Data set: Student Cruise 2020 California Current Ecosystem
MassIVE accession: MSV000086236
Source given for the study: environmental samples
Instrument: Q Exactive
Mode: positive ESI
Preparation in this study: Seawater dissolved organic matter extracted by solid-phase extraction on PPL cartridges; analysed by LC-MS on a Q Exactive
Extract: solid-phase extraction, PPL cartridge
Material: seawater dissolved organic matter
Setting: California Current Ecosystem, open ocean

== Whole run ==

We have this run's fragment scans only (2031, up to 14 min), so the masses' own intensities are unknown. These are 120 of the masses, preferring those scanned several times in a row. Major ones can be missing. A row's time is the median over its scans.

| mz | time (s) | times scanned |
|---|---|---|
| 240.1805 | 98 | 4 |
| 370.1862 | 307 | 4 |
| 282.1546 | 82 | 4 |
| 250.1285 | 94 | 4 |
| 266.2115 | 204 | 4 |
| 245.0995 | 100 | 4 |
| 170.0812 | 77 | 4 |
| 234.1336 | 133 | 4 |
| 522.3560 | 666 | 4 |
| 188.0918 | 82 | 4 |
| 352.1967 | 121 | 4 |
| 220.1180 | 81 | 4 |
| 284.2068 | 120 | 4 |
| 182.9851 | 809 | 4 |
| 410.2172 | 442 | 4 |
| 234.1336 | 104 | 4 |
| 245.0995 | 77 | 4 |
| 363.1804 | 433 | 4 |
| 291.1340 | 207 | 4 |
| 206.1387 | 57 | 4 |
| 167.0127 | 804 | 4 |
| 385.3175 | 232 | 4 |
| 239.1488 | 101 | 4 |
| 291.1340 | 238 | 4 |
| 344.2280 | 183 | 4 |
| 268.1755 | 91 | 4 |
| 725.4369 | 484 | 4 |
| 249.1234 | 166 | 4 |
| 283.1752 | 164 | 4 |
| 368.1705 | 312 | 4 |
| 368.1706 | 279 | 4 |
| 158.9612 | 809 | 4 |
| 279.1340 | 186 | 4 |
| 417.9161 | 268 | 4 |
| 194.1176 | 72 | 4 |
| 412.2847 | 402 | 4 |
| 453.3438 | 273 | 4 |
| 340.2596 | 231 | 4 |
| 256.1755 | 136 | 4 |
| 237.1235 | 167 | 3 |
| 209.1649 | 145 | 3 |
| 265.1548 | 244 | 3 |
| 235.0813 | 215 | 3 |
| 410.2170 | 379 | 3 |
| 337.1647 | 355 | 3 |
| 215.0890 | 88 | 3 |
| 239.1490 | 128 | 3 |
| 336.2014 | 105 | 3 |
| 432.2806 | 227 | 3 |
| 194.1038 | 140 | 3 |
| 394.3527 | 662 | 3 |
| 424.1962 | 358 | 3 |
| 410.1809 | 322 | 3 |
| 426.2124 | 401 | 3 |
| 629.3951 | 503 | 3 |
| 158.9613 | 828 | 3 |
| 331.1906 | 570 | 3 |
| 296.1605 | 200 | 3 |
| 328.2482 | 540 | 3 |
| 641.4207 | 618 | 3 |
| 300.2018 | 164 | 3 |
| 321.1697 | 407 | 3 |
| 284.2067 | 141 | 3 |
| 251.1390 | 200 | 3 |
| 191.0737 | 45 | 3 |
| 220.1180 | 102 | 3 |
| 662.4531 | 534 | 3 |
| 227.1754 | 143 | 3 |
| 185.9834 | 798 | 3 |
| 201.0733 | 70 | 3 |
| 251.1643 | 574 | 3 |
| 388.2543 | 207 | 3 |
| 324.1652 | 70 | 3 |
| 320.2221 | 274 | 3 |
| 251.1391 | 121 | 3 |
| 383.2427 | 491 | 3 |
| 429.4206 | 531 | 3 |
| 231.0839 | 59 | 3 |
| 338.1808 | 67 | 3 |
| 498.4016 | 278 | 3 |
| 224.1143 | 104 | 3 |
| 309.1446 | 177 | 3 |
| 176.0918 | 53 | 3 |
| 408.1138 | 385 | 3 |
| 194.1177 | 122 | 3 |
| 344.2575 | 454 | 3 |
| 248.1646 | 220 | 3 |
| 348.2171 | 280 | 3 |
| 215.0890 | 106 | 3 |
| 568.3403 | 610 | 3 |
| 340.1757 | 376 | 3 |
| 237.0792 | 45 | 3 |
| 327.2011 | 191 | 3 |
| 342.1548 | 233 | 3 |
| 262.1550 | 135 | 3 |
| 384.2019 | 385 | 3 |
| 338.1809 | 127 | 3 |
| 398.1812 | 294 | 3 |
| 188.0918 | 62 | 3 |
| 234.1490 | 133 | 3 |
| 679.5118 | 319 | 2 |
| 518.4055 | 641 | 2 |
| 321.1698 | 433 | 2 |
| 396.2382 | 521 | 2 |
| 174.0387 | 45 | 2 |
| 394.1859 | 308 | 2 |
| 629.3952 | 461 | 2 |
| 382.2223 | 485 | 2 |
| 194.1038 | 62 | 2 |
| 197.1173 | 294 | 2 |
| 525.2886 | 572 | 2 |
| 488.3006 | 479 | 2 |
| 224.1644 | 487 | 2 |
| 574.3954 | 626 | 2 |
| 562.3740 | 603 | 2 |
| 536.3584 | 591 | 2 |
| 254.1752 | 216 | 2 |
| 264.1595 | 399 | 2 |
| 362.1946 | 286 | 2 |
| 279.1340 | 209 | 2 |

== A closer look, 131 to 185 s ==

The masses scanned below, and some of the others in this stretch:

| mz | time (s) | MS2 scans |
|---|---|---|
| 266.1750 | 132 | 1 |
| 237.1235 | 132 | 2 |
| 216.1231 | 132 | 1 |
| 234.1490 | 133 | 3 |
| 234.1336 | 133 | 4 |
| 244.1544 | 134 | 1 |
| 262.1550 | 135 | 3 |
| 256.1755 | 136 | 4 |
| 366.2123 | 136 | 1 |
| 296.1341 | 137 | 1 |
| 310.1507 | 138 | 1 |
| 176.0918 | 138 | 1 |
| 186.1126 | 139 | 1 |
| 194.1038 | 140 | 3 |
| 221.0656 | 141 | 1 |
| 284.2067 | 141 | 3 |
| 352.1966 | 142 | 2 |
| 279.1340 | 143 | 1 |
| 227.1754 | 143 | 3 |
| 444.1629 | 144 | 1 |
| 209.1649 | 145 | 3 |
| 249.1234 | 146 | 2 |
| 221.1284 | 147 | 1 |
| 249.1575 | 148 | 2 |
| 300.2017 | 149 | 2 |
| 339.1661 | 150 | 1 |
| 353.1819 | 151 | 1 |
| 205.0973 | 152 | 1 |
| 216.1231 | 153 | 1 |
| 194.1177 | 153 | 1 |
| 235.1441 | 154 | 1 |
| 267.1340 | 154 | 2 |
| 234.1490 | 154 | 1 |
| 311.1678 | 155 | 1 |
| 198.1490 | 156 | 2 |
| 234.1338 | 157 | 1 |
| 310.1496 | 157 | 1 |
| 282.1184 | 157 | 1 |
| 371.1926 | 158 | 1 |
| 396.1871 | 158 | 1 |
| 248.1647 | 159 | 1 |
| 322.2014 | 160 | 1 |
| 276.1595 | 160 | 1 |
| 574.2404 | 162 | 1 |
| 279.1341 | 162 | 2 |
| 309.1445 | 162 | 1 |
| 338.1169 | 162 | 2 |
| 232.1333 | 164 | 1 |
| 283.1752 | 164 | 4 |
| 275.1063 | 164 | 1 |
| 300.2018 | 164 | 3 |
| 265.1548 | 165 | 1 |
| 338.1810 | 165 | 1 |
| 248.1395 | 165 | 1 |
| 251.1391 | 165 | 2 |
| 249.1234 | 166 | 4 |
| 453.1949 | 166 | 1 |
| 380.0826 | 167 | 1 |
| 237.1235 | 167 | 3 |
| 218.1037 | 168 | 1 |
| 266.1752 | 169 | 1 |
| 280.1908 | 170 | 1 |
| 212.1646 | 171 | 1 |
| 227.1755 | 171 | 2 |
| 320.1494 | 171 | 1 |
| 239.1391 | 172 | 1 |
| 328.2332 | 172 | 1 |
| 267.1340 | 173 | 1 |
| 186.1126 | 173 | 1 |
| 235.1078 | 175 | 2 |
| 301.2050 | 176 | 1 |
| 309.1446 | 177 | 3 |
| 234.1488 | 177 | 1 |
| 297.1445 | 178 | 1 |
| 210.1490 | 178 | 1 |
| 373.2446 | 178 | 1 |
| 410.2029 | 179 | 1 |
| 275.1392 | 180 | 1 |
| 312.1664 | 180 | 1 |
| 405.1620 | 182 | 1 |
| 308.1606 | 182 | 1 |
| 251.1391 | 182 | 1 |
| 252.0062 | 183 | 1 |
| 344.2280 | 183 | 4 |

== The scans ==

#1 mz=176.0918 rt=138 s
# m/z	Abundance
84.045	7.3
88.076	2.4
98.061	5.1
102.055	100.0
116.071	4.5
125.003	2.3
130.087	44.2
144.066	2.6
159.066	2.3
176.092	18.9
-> Composition C7H14NO4+; not identified further. (p = 1.00).
Peaks: 176.092 = precursor; 130.087 = C6H12NO2+ loss of CH2O2; 116.071 = C5H10NO2+ loss of C2H4O2; 102.055 = C4H8NO2+ loss of C3H6O2; 98.061 = C5H8NO+ loss of C2H6O3; 84.045 = C4H6NO+ loss of C3H8O3

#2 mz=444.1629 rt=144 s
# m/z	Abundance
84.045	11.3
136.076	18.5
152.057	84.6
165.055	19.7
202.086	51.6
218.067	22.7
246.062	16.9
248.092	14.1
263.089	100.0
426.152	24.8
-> Likely formula C19H21N7O6 ([M+H]+, ion C19H22N7O6+). (p = 0.94).
Peaks: 426.152 = C19H20N7O5+ loss of H2O; 263.089 = C10H11N6O3+; 248.092 = C13H14NO4+; 246.062 = C10H8N5O3+; 202.086 = C12H12NO2+; 165.055 = C9H9O3+; 136.076 = C8H10NO+; 84.045 = C4H6NO+

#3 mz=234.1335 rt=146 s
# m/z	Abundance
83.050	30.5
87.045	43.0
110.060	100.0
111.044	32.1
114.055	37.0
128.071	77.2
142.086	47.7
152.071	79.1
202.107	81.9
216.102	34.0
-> Composition C10H20NO5+; not identified further. (p = 1.00). Class: Organooxygen compounds.
Peaks: 202.107 = C9H16NO4+ loss of CH4O; 152.071 = C8H10NO2+; 142.086 = C7H12NO2+ loss of C3H8O3; 128.071 = C6H10NO2+; 114.055 = C5H8NO2+; 111.044 = C6H7O2+; 110.060 = C6H8NO+; 87.045 = C4H7O2+; 83.050 = C5H7O+

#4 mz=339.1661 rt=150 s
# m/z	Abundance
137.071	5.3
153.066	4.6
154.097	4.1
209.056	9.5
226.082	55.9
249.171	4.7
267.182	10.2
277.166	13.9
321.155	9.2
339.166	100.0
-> Tentative composition C15H23N4O5+. (p = 0.81).
Peaks: 339.166 = precursor; 277.166 = C14H21N4O2+ loss of CH2O3; 267.182 = C13H23N4O2+ loss of C2O3; 249.171 = C13H21N4O+ loss of C2H2O4; 226.082 = C9H12N3O4+; 209.056 = C9H9N2O4+; 154.097 = C7H12N3O+; 153.066 = C7H9N2O2+; 137.071 = C7H9N2O+

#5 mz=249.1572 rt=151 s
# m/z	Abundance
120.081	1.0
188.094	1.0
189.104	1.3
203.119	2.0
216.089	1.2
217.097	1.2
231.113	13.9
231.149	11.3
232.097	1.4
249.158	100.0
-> Composition C12H22N2NaO2+; not identified further. Another ion of the same compound would help confirm this.

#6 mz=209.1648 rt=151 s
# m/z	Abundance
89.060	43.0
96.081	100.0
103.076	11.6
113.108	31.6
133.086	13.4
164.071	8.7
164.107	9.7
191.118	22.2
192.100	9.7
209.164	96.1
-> Tentative composition C12H21N2O+. This scan alone may not settle the call. (p = 0.87).
Peaks: 209.164 = precursor; 164.107 = C10H14NO+ loss of C2H7N; 113.108 = C6H13N2+ loss of C6H8O; 96.081 = C6H10N+

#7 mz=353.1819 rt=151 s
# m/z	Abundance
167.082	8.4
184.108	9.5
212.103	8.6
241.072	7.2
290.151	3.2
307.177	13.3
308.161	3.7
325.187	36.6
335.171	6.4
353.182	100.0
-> Composition C16H25N4O5+; not identified further. (p = 1.00).
Peaks: 353.182 = precursor; 325.187 = C15H25N4O4+ loss of CO; 308.161 = C15H22N3O4+ loss of CH3NO; 307.177 = C15H23N4O3+ loss of CH2O2; 290.151 = C15H20N3O3+ loss of CH5NO2; 212.103 = C9H14N3O3+; 184.108 = C8H14N3O2+; 167.082 = C8H11N2O2+

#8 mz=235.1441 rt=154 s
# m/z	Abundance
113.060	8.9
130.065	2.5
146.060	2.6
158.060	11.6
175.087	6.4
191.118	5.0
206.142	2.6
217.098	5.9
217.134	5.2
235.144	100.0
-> Composition C13H19N2O2+; not identified further. (p = 0.96).
Peaks: 235.144 = precursor; 217.134 = C13H17N2O+ loss of H2O; 206.142 = C12H18N2O+•; 191.118 = C11H15N2O+ loss of C2H4O; 175.087 = C10H11N2O+ loss of C3H8O; 158.060 = C10H8NO+; 146.060 = C9H8NO+ loss of C4H11NO; 130.065 = C9H8N+; 113.060 = C6H9O2+

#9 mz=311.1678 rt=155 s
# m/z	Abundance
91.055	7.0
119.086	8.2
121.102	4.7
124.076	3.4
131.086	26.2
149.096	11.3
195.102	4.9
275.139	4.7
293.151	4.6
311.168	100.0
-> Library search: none. Formula candidates: C17H27O3S+, score 0.36. Fragments with one fitting formula: 149.096 C10H13O+, 131.086 C10H11+, 124.076 C7H10NO+, 121.102 C9H13+, 119.086 C9H11+, 91.055 C7H7+.

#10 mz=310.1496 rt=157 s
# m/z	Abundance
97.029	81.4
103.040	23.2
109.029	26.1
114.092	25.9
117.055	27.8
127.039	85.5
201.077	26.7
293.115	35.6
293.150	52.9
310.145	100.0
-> Tentative composition C12H24NO8+. (p = 0.82).
Peaks: 201.077 = C9H13O5+; 127.039 = C6H7O3+; 117.055 = C5H9O3+; 109.029 = C6H5O2+; 103.040 = C4H7O3+; 97.029 = C5H5O2+

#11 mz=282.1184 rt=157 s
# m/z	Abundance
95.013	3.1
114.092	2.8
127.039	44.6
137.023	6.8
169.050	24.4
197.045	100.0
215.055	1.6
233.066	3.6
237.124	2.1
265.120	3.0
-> Likely formula C10H16O8 ([M+NH4]+, ion C10H20NO8+). (p = 0.89).
Peaks: 197.045 = C9H9O5+; 169.050 = C8H9O4+; 137.023 = C7H5O3+; 127.039 = C6H7O3+

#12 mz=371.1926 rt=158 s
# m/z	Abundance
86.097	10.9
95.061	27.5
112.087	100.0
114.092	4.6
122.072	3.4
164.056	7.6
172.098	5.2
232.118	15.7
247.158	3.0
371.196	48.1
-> Formula C16H26N4O6 ([M+H]+), rings plus double bonds: 6. No structure assigned.
Peaks: 371.196 = precursor; 232.118 = C10H18NO5+; 172.098 = C8H14NO3+; 164.056 = C5H10NO5+; 112.087 = C5H10N3+; 95.061 = C5H7N2+; 86.097 = C5H12N+

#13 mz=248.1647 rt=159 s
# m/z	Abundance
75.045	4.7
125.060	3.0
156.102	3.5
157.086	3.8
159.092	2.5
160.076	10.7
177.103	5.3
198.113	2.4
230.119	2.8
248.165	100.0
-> Likely formula C15H21NO2 ([M+H]+, ion C15H22NO2+). (p = 0.76).
Peaks: 248.165 = precursor; 160.076 = C10H10NO+ loss of C5H12O; 156.102 = C8H14NO2+ loss of C7H8; 125.060 = C7H9O2+; 75.045 = C3H7O2+

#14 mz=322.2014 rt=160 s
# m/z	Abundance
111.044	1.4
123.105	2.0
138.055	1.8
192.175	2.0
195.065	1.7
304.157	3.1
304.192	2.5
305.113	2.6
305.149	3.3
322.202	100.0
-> Tentative composition C18H28NO4+. (p = 0.73).
Peaks: 322.202 = precursor; 304.192 = C18H26NO3+ loss of H2O; 195.065 = C10H11O4+; 192.175 = C13H22N+; 138.055 = C7H8NO2+; 111.044 = C6H7O2+

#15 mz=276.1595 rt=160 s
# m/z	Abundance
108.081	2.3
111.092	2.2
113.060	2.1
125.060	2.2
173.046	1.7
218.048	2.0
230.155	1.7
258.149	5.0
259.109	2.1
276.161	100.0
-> Likely formula C16H21NO3 ([M+H]+, ion C16H22NO3+). (p = 0.70).
Peaks: 276.161 = precursor; 230.155 = C15H20NO+ loss of CH2O2; 125.060 = C7H9O2+; 113.060 = C6H9O2+; 108.081 = C7H10N+

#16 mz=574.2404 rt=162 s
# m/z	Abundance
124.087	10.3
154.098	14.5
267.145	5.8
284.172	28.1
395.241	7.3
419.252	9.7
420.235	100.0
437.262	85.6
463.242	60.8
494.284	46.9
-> Tentative composition C21H36N9O8S+. (p = 0.54).
Peaks: 494.284 = C21H36N9O5+ loss of SO3; 463.242 = C20H31N8O5+; 267.145 = C11H23O7+; 154.098 = C7H12N3O+; 124.087 = C6H10N3+

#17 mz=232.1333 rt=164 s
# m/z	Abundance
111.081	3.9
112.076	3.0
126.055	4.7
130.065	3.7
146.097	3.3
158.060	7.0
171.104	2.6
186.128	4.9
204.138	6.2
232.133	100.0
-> Composition C14H18NO2+; not identified further. (p = 0.99).
Peaks: 232.133 = precursor; 204.138 = C13H18NO+ loss of CO; 186.128 = C13H16N+ loss of CH2O2; 171.104 = C12H13N+•; 158.060 = C10H8NO+ loss of C4H10O; 146.097 = C10H12N+ loss of C4H6O2; 130.065 = C9H8N+; 126.055 = C6H8NO2+; 112.076 = C6H10NO+; 111.081 = C7H11O+

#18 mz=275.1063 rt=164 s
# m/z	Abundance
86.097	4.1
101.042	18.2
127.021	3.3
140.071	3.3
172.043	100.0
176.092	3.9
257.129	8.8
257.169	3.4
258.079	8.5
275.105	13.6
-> Tentative composition C11H19N2O4S+. (p = 0.63).
Peaks: 275.105 = precursor; 172.043 = C7H10NO2S+; 101.042 = C5H9S+; 86.097 = C5H12N+

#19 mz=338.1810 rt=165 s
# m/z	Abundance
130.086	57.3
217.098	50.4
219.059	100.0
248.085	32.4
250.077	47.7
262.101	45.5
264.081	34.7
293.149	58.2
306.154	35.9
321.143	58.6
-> Tentative composition C14H28NO8+. The call may need more than this one scan.

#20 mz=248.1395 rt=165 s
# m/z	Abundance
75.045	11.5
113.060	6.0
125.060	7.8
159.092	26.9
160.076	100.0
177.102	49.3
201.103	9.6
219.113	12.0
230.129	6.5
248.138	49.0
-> Tentatively 3-amino-N-[2-(5-hydroxy-1H-indol-3-yl)ethyl]propanamide, NCCC(=O)NCCc1c[nH]c2ccc(O)cc12 (C13H17N3O2, [M+H]+). (p = 0.67).
Peaks: 248.138 = precursor; 230.129 = C13H16N3O+ loss of H2O; 219.113 = C12H15N2O2+ loss of CH3N; 201.103 = C12H13N2O+ loss of CH5NO; 177.102 = C10H13N2O+ loss of C3H5NO; 160.076 = C10H10NO+ loss of C3H8N2O; 159.092 = C10H11N2+ loss of C3H7NO2; 125.060 = C7H9O2+; 113.060 = C6H9O2+; 75.045 = C3H7O2+
Ranked candidates for C13H17N3O2 [M+H]+: 3-amino-N-[2-(5-hydroxy-1H-indol-3-yl)ethyl]propanamide, NCCC(=O)NCCc1c[nH]c2ccc(O)cc12 (67%); none of these (33%)

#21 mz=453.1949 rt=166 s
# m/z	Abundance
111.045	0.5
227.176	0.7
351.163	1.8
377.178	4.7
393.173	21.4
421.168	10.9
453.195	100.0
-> Likely formula C17H34O12 ([M+Na]+, ion C17H34NaO12+). Another ion of the same compound would help confirm this. (p = 0.82).
Peaks: 453.195 = precursor; 421.168 = C16H30NaO11+ loss of CH4O; 393.173 = C15H30NaO10+ loss of C2H4O2; 377.178 = C15H30NaO9+ loss of C2H4O3; 351.163 = C13H28NaO9+

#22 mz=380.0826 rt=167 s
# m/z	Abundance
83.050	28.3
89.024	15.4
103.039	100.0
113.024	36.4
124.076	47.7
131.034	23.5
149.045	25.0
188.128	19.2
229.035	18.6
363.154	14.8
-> Tentative composition C13H18NO12+. (p = 0.60).
Peaks: 229.035 = C9H9O7+; 149.045 = C5H9O5+; 131.034 = C5H7O4+; 124.076 = C7H10NO+; 113.024 = C5H5O3+; 103.039 = C4H7O3+; 89.024 = C3H5O3+; 83.050 = C5H7O+

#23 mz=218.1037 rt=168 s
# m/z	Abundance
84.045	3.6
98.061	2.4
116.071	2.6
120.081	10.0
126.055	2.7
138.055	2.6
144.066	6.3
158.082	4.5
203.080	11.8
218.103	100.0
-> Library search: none. No formula scored well. Fragments with one fitting formula: 158.082 C7H12NO3+, 144.066 C6H10NO3+, 126.055 C6H8NO2+, 116.071 C5H10NO2+, 98.061 C5H8NO+, 84.045 C4H6NO+.

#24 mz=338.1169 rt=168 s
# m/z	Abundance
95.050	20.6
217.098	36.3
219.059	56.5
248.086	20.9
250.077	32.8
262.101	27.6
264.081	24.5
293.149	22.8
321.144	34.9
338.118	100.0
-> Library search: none. No formula scored well. Fragments with one fitting formula: 95.050 C6H7O+.

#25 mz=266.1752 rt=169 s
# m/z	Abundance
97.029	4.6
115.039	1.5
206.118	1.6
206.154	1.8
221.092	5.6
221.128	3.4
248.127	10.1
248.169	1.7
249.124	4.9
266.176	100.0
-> Tentative composition C15H24NO3+.

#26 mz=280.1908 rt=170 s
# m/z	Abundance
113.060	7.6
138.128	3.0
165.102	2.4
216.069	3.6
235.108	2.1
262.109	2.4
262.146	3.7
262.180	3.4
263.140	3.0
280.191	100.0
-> Composition C16H26NO3+; not identified further. (p = 0.90).
Peaks: 280.191 = precursor; 262.180 = C16H24NO2+ loss of H2O; 138.128 = C9H16N+; 113.060 = C6H9O2+

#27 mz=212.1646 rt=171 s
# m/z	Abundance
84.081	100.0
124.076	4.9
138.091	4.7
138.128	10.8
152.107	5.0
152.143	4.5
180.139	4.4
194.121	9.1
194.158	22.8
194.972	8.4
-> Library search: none. Formula candidates: C12H22NO2+, score 0.94. Assuming C12H22NO2+: peaks explained: 180.139 C11H18NO+, 152.143 C10H18N+, 152.107 C9H14NO+, 138.128 C9H16N+, 138.091 C8H12NO+, 124.076 C7H10NO+, 84.081 C5H10N+.

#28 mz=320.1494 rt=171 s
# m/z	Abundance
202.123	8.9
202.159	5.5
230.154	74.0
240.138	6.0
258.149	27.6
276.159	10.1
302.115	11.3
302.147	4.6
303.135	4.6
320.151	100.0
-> Likely formula C17H21NO5 ([M+H]+, ion C17H22NO5+). (p = 0.86).
Peaks: 320.151 = precursor; 302.115 = C17H18O5+•; 276.159 = C16H22NO3+ loss of CO2; 258.149 = C16H20NO2+ loss of CH2O3; 240.138 = C16H18NO+ loss of CH4O4; 230.154 = C15H20NO+ loss of C2H2O4; 202.159 = C14H20N+; 202.123 = C13H16NO+

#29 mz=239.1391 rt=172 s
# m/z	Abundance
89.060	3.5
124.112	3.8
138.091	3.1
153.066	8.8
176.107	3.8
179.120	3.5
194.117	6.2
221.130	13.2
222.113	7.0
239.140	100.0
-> Composition C12H19N2O3+; not identified further. (p = 0.99).
Peaks: 239.140 = precursor; 222.113 = C12H16NO3+ loss of NH3; 221.130 = C12H17N2O2+ loss of H2O; 194.117 = C11H16NO2+ loss of CH3NO; 176.107 = C11H14NO+ loss of CH5NO2; 153.066 = C7H9N2O2+ loss of C5H10O; 138.091 = C8H12NO+; 124.112 = C8H14N+

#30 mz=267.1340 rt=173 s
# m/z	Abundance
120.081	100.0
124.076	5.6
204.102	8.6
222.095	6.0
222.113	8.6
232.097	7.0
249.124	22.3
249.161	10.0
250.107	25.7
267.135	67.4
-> Likely formula C13H18N2O4 ([M+H]+, ion C13H19N2O4+). (p = 0.88).
Peaks: 267.135 = precursor; 249.124 = C13H17N2O3+ loss of H2O; 222.113 = C12H16NO3+ loss of CH3NO; 204.102 = C12H14NO2+ loss of CH5NO2; 124.076 = C7H10NO+; 120.081 = C8H10N+

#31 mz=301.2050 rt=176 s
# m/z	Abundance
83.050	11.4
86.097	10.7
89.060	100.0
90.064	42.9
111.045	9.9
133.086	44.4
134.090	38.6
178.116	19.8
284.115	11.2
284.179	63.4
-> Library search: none. No formula scored well. Precursor loses NH3 to 284.179. Fragments with one fitting formula: 89.060 C4H9O2+, 86.097 C5H12N+, 83.050 C5H7O+.

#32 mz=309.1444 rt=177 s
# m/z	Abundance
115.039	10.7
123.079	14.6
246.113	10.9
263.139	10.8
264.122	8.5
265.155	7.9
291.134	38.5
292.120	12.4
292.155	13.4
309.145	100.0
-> Composition C15H21N2O5+; not identified further. (p = 0.98).
Peaks: 309.145 = precursor; 292.120 = C15H18NO5+ loss of NH3; 263.139 = C14H19N2O3+ loss of CH2O2; 246.113 = C14H16NO3+ loss of CH5NO2; 115.039 = C5H7O3+

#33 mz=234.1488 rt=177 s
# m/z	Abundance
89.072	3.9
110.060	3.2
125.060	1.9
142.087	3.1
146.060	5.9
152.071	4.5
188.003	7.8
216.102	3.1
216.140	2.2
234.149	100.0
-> Tentative composition C14H20NO2+. (p = 0.84).
Peaks: 234.149 = precursor; 216.140 = C14H18NO+ loss of H2O; 152.071 = C8H10NO2+ loss of C6H10; 146.060 = C9H8NO+ loss of C5H12O; 142.087 = C7H12NO2+ loss of C7H8; 125.060 = C7H9O2+; 110.060 = C6H8NO+

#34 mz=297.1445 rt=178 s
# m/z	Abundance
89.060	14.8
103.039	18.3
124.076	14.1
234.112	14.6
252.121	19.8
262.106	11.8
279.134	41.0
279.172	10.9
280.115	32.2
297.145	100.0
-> Composition C14H21N2O5+; not identified further. (p = 0.98).
Peaks: 297.145 = precursor; 234.112 = C13H16NO3+ loss of CH5NO2; 124.076 = C7H10NO+; 103.039 = C4H7O3+; 89.060 = C4H9O2+

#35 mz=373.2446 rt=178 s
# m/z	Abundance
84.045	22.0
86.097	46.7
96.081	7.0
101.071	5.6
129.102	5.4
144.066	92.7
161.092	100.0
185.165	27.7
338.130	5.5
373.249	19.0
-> Likely formula C17H32N4O5 ([M+H]+, ion C17H33N4O5+). (p = 0.96).
Peaks: 373.249 = precursor; 185.165 = C10H21N2O+; 161.092 = C6H13N2O3+; 144.066 = C6H10NO3+; 129.102 = C6H13N2O+; 101.071 = C4H9N2O+; 96.081 = C6H10N+; 86.097 = C5H12N+; 84.045 = C4H6NO+

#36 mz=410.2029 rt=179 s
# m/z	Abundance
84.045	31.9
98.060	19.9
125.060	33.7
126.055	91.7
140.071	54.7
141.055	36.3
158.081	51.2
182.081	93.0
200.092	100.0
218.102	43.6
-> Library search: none. Formula candidates: C17H32NO10+, score 0.64. Assuming C17H32NO10+: assigned ions: 218.102 C9H16NO5+, 200.092 C9H14NO4+, 182.081 C9H12NO3+, 158.081 C7H12NO3+, 141.055 C7H9O3+, 125.060 C7H9O2+.

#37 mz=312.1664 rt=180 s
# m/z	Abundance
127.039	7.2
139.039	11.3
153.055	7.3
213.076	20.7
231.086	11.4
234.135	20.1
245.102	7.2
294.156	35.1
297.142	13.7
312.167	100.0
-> Tentative composition C12H26NO8+. This scan alone may not settle the call. (p = 0.76).
Peaks: 312.167 = precursor; 294.156 = C12H24NO7+ loss of H2O; 245.102 = C11H17O6+; 234.135 = C10H20NO5+ loss of C2H6O3; 213.076 = C10H13O5+; 153.055 = C8H9O3+; 139.039 = C7H7O3+; 127.039 = C6H7O3+

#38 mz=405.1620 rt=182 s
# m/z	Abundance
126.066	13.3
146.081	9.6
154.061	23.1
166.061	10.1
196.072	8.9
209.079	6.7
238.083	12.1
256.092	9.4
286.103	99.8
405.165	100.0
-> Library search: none. Formula candidates: C15H25N4O9+, score 0.46. Fragments with one fitting formula: 166.061 C7H8N3O2+, 154.061 C6H8N3O2+, 146.081 C6H12NO3+, 126.066 C5H8N3O+.

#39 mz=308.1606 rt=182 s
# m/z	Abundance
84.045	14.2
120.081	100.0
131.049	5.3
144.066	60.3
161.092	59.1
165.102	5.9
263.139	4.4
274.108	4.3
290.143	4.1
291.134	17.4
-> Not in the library, but it fragments like Phe-Gln (NC(=O)CCC(NC(=O)C(N)Cc1ccccc1)C(=O)O) offset by +14.0157 = +CH2. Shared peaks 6, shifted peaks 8. Ion C15H22N3O4+, neutral C15H21N3O4. Reads as one more CH2 (methylated form or homolog). The formula is firmer than the structure.
Peaks: 291.134 = C15H19N2O4+ loss of NH3; 263.139 = C14H19N2O3+ loss of CH3NO; 165.102 = C9H13N2O+; 161.092 = C6H13N2O3+; 144.066 = C6H10NO3+; 131.049 = C9H7O+; 120.081 = C8H10N+; 84.045 = C4H6NO+

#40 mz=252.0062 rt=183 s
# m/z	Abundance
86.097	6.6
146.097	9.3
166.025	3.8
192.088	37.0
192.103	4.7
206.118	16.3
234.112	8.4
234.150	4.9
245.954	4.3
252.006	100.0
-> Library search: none. No formula scored well. Fragments with one fitting formula: 166.025 C6H4N3O3+.

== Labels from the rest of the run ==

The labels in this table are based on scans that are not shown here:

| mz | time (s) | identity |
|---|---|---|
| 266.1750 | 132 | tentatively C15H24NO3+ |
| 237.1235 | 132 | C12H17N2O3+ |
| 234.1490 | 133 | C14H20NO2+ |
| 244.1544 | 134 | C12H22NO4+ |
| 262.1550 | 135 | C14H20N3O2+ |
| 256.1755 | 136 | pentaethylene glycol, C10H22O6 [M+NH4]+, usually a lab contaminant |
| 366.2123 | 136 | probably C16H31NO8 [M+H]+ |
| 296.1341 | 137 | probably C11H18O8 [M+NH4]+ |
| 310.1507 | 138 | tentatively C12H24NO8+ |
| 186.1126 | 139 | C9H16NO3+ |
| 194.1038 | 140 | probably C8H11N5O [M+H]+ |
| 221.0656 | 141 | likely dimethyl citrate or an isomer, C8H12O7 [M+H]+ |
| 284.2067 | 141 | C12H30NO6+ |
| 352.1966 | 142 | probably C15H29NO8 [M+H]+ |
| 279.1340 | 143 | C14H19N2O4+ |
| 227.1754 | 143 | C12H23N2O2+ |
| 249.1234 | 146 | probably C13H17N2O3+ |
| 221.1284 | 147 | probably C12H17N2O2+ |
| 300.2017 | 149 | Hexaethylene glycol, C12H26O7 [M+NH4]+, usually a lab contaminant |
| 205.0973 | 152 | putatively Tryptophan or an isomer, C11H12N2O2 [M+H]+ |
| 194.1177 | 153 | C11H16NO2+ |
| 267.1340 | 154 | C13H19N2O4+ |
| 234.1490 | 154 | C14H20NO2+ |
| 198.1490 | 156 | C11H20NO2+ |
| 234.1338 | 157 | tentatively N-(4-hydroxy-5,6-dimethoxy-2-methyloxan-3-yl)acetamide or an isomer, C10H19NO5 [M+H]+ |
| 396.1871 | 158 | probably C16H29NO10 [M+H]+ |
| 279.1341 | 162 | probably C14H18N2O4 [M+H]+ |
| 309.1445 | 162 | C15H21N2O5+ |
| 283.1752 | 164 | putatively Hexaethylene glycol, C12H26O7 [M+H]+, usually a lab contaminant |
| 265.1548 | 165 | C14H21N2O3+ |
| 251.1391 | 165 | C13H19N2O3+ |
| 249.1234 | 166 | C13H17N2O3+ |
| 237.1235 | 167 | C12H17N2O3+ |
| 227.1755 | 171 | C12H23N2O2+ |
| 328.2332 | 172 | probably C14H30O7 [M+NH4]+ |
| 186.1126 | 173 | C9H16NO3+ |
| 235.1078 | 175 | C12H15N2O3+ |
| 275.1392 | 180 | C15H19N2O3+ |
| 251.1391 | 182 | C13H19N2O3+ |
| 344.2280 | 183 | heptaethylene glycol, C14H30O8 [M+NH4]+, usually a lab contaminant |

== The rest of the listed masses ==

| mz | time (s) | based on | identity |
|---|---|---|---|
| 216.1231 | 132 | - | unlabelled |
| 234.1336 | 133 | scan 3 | C10H20NO5+ |
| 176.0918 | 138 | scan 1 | C7H14NO4+ |
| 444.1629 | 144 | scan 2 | probably C19H21N7O6 [M+H]+ |
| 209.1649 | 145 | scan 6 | tentatively C12H21N2O+ |
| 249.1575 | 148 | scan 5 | probably C12H22N2NaO2+ |
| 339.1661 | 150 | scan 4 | tentatively C15H23N4O5+ |
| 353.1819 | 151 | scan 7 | C16H25N4O5+ |
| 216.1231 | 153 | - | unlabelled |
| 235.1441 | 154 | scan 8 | C13H19N2O2+ |
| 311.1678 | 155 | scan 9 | unlabelled |
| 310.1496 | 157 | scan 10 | tentatively C12H24NO8+ |
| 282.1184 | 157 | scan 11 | probably C10H16O8 [M+NH4]+ |
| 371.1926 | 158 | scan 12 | probably C16H26N4O6 [M+H]+ |
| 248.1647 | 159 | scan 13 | probably C15H21NO2 [M+H]+ |
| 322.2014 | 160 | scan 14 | tentatively C18H28NO4+ |
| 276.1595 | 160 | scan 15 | probably C16H21NO3 [M+H]+ |
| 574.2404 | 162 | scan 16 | tentatively C21H36N9O8S+ |
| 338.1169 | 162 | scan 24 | unlabelled |
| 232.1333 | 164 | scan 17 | C14H18NO2+ |
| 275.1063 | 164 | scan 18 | tentatively C11H19N2O4S+ |
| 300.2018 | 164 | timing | probably [M+NH4]+ of the molecule that gives 283.1752 (putatively Hexaethylene glycol), usually a lab contaminant |
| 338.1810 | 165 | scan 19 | tentatively C14H28NO8+ |
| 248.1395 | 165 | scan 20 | tentatively 3-amino-N-[2-(5-hydroxy-1H-indol-3-yl)ethyl]propanamide, C13H17N3O2 [M+H]+ |
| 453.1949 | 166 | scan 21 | probably C17H34O12 [M+Na]+ |
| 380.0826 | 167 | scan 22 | tentatively C13H18NO12+ |
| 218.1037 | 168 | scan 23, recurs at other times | unlabelled (perhaps background, or a peak's tail) |
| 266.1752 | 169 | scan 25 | tentatively C15H24NO3+ |
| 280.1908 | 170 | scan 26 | C16H26NO3+ |
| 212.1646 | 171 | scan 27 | unlabelled |
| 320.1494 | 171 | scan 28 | probably C17H21NO5 [M+H]+ |
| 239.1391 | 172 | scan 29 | C12H19N2O3+ |
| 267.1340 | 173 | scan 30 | probably C13H18N2O4 [M+H]+ |
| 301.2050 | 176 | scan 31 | unlabelled |
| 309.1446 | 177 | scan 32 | C15H21N2O5+ |
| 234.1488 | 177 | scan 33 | tentatively C14H20NO2+ |
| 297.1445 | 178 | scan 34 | C14H21N2O5+ |
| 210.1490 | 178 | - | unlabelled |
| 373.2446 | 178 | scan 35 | probably C17H32N4O5 [M+H]+ |
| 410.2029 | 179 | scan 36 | unlabelled |
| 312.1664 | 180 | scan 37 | tentatively C12H26NO8+ |
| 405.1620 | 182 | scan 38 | unlabelled |
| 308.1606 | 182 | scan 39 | C15H22N3O4+ |
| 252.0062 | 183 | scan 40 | unlabelled |

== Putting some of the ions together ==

- At 164 s, 2 masses probably come from one molecule, putatively Hexaethylene glycol (C12H26O7), usually a lab contaminant: 283.1752 [M+H]+ and 300.2018 [M+NH4]+.